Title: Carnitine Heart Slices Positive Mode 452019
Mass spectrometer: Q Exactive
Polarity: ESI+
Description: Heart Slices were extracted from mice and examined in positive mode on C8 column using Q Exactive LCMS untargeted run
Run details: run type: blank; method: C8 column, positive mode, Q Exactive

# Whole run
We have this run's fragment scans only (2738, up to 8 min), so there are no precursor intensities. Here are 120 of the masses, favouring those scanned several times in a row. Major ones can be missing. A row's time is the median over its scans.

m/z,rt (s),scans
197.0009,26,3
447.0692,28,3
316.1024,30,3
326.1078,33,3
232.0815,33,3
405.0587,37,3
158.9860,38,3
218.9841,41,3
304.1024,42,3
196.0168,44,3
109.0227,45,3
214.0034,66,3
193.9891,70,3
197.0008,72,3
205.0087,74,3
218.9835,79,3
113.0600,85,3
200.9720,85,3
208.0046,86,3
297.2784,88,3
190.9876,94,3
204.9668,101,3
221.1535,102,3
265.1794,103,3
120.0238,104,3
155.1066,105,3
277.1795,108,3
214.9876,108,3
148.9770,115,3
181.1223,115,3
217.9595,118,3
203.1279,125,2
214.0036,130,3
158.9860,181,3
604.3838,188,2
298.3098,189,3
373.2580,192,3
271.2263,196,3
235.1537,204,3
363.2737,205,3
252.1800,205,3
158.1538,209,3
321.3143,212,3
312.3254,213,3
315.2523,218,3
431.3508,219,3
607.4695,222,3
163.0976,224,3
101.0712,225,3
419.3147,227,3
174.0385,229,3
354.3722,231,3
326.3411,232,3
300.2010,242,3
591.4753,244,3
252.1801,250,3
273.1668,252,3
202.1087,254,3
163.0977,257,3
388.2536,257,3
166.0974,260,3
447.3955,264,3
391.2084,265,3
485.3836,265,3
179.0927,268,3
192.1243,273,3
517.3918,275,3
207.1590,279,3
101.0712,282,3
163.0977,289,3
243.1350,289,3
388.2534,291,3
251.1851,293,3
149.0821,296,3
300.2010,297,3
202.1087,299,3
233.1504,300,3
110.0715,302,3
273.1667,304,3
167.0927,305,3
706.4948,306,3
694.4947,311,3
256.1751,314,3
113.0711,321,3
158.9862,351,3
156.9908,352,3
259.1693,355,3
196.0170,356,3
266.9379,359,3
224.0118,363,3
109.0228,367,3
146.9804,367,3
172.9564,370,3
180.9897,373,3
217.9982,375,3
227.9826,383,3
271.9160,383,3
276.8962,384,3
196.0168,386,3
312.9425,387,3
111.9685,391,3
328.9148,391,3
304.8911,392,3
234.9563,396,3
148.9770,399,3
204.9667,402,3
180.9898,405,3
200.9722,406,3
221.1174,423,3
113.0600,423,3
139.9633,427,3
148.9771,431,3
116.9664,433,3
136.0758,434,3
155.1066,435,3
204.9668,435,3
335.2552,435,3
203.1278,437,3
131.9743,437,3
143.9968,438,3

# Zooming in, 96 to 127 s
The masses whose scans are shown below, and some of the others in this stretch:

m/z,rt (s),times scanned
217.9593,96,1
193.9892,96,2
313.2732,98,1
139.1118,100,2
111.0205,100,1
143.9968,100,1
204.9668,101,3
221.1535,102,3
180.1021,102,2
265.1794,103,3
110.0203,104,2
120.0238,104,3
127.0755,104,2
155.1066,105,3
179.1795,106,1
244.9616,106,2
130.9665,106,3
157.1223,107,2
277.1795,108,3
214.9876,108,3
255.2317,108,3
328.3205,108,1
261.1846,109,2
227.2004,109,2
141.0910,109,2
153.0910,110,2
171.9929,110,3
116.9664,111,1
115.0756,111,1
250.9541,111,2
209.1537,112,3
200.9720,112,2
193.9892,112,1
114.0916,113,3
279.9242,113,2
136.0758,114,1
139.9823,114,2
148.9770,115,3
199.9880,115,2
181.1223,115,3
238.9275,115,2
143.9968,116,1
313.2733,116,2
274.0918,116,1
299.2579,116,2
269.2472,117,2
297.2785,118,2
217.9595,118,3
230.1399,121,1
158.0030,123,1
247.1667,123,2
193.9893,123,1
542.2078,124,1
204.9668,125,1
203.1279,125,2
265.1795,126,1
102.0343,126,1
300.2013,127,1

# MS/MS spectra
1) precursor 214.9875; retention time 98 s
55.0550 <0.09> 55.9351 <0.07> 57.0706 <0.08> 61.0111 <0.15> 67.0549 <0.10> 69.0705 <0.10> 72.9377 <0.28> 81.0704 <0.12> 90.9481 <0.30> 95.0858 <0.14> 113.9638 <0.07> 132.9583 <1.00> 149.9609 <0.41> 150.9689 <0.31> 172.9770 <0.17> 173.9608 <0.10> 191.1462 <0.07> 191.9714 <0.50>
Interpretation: Probably not a sample metabolite as such: iron adduct ion, FeC6H9NO4+.

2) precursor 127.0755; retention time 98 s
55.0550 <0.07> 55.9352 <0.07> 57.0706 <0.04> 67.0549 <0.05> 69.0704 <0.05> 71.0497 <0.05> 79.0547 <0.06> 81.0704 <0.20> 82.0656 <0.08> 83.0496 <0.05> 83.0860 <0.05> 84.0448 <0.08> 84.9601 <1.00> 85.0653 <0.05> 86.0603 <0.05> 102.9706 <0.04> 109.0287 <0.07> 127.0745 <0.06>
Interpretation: Best ion formula, uncertain: C7H11O2+. This spectrum alone may not be enough to confirm it. Much of the strong signal is not assigned to this ion.

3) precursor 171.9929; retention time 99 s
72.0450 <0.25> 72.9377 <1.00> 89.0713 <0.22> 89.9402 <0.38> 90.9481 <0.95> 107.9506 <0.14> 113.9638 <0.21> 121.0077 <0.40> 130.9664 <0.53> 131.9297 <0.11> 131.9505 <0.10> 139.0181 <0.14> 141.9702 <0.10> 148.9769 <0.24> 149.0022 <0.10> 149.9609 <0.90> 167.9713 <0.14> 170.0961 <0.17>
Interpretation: Likely inorganic or metal-containing ion.

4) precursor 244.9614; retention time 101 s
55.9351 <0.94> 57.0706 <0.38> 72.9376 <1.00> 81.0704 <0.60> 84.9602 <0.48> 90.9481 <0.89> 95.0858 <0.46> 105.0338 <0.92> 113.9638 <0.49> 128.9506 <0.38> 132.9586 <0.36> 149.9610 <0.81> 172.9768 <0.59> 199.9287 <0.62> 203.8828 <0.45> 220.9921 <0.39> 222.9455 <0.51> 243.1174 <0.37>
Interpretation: Likely inorganic or metal-containing ion.

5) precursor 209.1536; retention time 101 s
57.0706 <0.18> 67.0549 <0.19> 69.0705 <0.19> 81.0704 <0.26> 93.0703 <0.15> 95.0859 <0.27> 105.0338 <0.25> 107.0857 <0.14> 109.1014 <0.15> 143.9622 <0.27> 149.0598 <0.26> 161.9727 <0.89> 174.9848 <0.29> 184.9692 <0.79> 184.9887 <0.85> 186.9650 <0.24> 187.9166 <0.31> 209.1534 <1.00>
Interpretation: Best ion formula, uncertain: C13H21O2+. This spectrum alone may not be enough to confirm it. Much of the strong signal is not assigned to this ion.

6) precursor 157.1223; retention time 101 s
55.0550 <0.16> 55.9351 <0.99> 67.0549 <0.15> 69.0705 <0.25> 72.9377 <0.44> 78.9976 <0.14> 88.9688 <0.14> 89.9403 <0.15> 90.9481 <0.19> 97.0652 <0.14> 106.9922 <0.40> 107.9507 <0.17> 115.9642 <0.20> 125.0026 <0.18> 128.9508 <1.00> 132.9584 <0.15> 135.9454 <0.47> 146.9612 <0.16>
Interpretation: Best ion formula, uncertain: C9H17O2+. This spectrum alone may not be enough to confirm it. Much of the strong signal is not assigned to this ion.

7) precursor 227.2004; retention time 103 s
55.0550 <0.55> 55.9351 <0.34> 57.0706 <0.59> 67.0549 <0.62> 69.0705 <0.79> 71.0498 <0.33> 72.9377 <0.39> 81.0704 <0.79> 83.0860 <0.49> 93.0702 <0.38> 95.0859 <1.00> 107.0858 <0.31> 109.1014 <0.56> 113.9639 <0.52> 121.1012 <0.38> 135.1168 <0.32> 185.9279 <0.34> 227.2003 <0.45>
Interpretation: Ion C14H27O2+, likely [M+H]+ of C14H26O2; structure open.
Peak assignments:
  55.0550 C4H7+
  57.0706 C4H9+
  67.0549 C5H7+
  69.0705 C5H9+
  71.0498 C4H7O+
  81.0704 C6H9+
  83.0860 C6H11+
  93.0702 C7H9+
  95.0859 C7H11+
  107.0858 C8H11+
  109.1014 C8H13+
  121.1012 C9H13+
  227.2003 C14H27O2+ (precursor)

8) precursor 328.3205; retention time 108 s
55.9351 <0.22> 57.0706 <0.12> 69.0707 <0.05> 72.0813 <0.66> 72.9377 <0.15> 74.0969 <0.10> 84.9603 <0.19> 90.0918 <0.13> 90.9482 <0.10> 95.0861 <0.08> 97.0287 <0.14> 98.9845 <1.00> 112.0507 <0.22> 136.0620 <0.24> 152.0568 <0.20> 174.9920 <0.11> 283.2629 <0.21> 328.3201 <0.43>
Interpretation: Best ion formula, uncertain: C20H42NO2+. Much of the strong signal is not assigned to this ion.

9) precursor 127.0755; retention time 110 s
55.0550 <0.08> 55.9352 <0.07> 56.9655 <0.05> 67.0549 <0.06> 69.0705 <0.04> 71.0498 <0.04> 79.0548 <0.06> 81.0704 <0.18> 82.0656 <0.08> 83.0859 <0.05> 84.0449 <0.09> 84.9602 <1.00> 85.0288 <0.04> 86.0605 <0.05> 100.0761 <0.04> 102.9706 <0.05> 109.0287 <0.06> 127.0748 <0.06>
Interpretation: Best ion formula, uncertain: C7H11O2+. This spectrum alone may not be enough to confirm it. Much of the strong signal is not assigned to this ion.

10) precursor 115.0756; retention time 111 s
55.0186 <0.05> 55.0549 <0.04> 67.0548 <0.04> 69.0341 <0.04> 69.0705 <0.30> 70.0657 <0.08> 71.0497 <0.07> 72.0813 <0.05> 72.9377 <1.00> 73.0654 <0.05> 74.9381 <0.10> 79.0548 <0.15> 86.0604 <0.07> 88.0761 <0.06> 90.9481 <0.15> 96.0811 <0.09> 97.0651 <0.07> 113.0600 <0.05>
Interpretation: Ion C6H11O2+, likely [M+H]+ of C6H10O2; structure open.

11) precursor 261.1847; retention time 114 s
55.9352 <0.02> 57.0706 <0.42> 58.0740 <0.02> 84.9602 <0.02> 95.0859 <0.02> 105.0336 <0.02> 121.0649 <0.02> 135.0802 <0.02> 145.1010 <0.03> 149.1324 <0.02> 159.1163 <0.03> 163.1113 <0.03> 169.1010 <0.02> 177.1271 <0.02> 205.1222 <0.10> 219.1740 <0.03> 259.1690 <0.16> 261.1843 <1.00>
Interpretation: Ion C17H25O2+, likely [M+H]+ of C17H24O2; structure open.
Peak assignments:
  57.0706 C4H9+
  95.0859 C7H11+
  105.0336 C7H5O+
  121.0649 C8H9O+
  135.0802 C9H11O+
  145.1010 C11H13+
  149.1324 C11H17+
  159.1163 C12H15+
  163.1113 C11H15O+
  177.1271 C12H17O+
  205.1222 C13H17O2+
  219.1740 C15H23O+
  261.1843 C17H25O2+ (precursor)

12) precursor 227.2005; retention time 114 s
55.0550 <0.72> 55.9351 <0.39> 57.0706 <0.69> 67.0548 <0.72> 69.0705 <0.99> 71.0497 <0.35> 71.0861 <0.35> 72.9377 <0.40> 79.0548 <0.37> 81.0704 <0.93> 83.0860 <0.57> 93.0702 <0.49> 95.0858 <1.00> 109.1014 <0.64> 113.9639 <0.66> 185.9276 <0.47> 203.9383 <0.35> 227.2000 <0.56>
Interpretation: The ion is C14H27O2+.
Peak assignments:
  55.0550 C4H7+
  57.0706 C4H9+
  67.0548 C5H7+
  69.0705 C5H9+
  71.0497 C4H7O+
  71.0861 C5H11+
  79.0548 C6H7+
  81.0704 C6H9+
  83.0860 C6H11+
  93.0702 C7H9+
  95.0858 C7H11+
  109.1014 C8H13+
  227.2000 C14H27O2+ (precursor)

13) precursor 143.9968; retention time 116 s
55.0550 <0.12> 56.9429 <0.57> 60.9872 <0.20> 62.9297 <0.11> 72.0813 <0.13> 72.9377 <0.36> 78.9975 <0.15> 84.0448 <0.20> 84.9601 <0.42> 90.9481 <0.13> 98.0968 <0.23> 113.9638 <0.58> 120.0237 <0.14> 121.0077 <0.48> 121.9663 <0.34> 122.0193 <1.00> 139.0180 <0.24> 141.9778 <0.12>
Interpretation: Unassigned.

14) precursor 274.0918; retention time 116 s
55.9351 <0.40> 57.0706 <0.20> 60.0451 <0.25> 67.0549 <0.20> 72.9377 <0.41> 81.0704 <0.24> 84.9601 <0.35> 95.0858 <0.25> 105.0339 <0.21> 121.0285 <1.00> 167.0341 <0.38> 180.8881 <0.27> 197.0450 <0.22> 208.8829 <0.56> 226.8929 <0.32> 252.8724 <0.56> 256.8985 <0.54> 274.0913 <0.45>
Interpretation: The ion is C11H16NO7+. Possibly formed in the source.
Peak assignments:
  57.0706 C4H9+
  60.0451 C2H6NO+
  67.0549 C5H7+
  81.0704 C6H9+
  95.0858 C7H11+
  105.0339 C7H5O+
  121.0285 C7H5O2+
  167.0341 C8H7O4+
  197.0450 C9H9O5+
  274.0913 C11H16NO7+ (precursor)

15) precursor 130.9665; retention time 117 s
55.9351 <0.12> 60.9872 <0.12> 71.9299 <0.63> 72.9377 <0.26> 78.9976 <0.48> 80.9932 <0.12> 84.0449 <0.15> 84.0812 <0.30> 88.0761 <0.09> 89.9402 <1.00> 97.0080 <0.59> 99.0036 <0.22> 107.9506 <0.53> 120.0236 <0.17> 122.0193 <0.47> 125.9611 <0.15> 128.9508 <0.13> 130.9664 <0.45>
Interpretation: Probably not a sample metabolite as such: iron adduct ion, FeC2H5NO2+.

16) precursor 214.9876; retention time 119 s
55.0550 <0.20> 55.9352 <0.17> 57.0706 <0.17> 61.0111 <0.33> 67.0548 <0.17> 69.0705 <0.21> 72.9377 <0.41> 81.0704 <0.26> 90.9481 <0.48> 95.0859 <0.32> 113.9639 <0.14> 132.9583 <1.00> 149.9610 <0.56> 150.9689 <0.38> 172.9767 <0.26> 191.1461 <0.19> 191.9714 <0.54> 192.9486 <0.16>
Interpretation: Probably not a sample metabolite as such: iron adduct ion, FeC6H9NO4+.

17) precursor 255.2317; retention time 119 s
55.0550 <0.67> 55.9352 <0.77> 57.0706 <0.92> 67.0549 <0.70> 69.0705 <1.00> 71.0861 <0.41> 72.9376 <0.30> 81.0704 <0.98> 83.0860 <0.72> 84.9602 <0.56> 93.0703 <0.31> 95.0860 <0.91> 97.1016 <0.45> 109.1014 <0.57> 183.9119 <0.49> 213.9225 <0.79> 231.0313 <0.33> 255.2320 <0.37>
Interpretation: The ion is C16H31O2+.
Peak assignments:
  55.0550 C4H7+
  57.0706 C4H9+
  67.0549 C5H7+
  69.0705 C5H9+
  71.0861 C5H11+
  81.0704 C6H9+
  83.0860 C6H11+
  93.0703 C7H9+
  95.0860 C7H11+
  97.1016 C7H13+
  109.1014 C8H13+
  255.2320 C16H31O2+ (precursor)

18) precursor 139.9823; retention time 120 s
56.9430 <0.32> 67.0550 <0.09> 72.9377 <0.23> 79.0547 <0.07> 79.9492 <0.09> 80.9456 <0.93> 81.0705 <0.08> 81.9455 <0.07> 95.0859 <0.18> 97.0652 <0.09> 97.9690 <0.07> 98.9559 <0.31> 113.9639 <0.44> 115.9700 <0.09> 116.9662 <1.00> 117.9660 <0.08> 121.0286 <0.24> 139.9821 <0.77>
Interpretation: Likely inorganic or metal-containing ion.

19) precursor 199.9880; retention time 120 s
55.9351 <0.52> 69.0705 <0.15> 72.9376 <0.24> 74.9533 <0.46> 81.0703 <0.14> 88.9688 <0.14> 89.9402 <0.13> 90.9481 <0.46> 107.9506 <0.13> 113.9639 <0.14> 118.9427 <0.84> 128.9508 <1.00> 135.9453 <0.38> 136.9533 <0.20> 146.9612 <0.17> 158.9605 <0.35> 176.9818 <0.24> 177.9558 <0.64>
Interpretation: Likely inorganic or metal-containing ion. This scan alone may not settle the call.

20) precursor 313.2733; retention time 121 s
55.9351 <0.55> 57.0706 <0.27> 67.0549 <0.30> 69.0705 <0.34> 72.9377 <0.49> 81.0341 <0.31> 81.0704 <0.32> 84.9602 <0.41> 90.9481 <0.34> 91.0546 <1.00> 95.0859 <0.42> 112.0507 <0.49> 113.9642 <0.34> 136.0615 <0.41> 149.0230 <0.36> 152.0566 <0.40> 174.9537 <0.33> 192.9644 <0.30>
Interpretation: Ion C19H37O3+, likely [M+H]+ of C19H36O3; structure open.

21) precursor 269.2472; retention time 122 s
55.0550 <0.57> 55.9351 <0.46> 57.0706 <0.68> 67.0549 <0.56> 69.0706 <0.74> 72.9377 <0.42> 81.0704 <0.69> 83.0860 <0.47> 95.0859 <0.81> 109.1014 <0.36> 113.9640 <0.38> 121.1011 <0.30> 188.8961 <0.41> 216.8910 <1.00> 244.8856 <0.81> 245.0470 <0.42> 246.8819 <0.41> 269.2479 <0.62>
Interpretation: The ion is C17H33O2+.
Peak assignments:
  55.0550 C4H7+
  57.0706 C4H9+
  67.0549 C5H7+
  69.0706 C5H9+
  81.0704 C6H9+
  83.0860 C6H11+
  95.0859 C7H11+
  109.1014 C8H13+
  121.1011 C9H13+
  269.2479 C17H33O2+ (precursor)

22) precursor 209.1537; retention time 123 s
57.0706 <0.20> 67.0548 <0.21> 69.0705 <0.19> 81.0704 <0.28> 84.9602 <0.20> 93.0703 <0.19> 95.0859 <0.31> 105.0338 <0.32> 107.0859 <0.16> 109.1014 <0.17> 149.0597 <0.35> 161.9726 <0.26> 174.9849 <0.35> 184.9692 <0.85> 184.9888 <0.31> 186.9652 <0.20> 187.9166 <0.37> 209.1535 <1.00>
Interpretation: Best ion formula, uncertain: C13H21O2+. This spectrum alone may not be enough to confirm it.

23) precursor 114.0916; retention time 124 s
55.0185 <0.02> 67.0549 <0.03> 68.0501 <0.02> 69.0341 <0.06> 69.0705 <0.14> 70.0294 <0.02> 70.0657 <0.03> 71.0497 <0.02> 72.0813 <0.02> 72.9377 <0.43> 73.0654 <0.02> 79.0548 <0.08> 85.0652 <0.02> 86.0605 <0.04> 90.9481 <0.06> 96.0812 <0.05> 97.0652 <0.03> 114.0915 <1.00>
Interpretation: Ion C6H12NO+, likely [M+H]+ of C6H11NO; structure open.

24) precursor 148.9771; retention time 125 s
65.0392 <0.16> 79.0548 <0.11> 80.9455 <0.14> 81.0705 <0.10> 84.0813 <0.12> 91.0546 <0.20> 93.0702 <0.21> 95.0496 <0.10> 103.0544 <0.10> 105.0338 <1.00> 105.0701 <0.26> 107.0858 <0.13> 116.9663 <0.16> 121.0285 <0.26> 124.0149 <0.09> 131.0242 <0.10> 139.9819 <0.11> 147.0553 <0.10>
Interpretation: Not annotated.

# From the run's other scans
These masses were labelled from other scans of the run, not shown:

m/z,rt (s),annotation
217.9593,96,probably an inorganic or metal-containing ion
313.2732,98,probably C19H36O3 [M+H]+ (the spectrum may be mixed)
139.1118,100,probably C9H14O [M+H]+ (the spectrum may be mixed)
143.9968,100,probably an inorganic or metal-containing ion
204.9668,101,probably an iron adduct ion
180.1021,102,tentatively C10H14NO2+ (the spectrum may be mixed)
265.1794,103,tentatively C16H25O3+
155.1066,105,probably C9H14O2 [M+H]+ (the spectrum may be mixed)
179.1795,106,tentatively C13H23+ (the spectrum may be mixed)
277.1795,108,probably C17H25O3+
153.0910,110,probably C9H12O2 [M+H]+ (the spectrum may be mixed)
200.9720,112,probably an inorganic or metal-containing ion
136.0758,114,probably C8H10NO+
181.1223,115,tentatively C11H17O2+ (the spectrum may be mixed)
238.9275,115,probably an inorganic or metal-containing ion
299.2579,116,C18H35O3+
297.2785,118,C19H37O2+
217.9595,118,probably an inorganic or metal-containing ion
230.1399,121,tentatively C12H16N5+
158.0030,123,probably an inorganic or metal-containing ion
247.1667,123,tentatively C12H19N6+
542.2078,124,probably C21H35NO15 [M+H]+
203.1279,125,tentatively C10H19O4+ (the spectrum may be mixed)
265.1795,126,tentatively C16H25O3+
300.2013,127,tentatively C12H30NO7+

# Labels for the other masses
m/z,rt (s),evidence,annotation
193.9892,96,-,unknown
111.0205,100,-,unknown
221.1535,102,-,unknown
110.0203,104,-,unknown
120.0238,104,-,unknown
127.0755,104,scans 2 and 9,tentatively C7H11O2+ (the spectrum may be mixed)
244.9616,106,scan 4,probably an inorganic or metal-containing ion
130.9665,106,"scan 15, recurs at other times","probably an iron adduct ion (perhaps background, or a peak's tail)"
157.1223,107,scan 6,tentatively C9H17O2+ (the spectrum may be mixed)
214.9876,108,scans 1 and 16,probably an iron adduct ion
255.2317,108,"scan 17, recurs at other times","C16H31O2+ (perhaps background, or a peak's tail)"
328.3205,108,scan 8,tentatively C20H42NO2+ (the spectrum may be mixed)
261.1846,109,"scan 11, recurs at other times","probably C17H24O2 [M+H]+ (perhaps background, or a peak's tail)"
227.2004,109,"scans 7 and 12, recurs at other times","probably C14H26O2 [M+H]+ (perhaps background, or a peak's tail)"
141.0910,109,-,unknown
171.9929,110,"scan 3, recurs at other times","probably an inorganic or metal-containing ion (perhaps background, or a peak's tail)"
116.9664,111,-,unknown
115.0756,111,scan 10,probably C6H10O2 [M+H]+
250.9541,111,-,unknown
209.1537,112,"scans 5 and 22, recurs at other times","tentatively C13H21O2+ (the spectrum may be mixed) (perhaps background, or a peak's tail)"
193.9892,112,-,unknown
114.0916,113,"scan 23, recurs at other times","probably C6H11NO [M+H]+ (perhaps background, or a peak's tail)"
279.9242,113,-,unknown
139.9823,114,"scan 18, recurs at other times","probably an inorganic or metal-containing ion (perhaps background, or a peak's tail)"
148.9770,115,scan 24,unknown
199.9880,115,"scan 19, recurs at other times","probably an inorganic or metal-containing ion (perhaps background, or a peak's tail)"
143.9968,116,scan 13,unknown
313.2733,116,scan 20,probably C19H36O3 [M+H]+
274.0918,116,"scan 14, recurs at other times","C11H16NO7+ (perhaps background, or a peak's tail)"
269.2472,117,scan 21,C17H33O2+
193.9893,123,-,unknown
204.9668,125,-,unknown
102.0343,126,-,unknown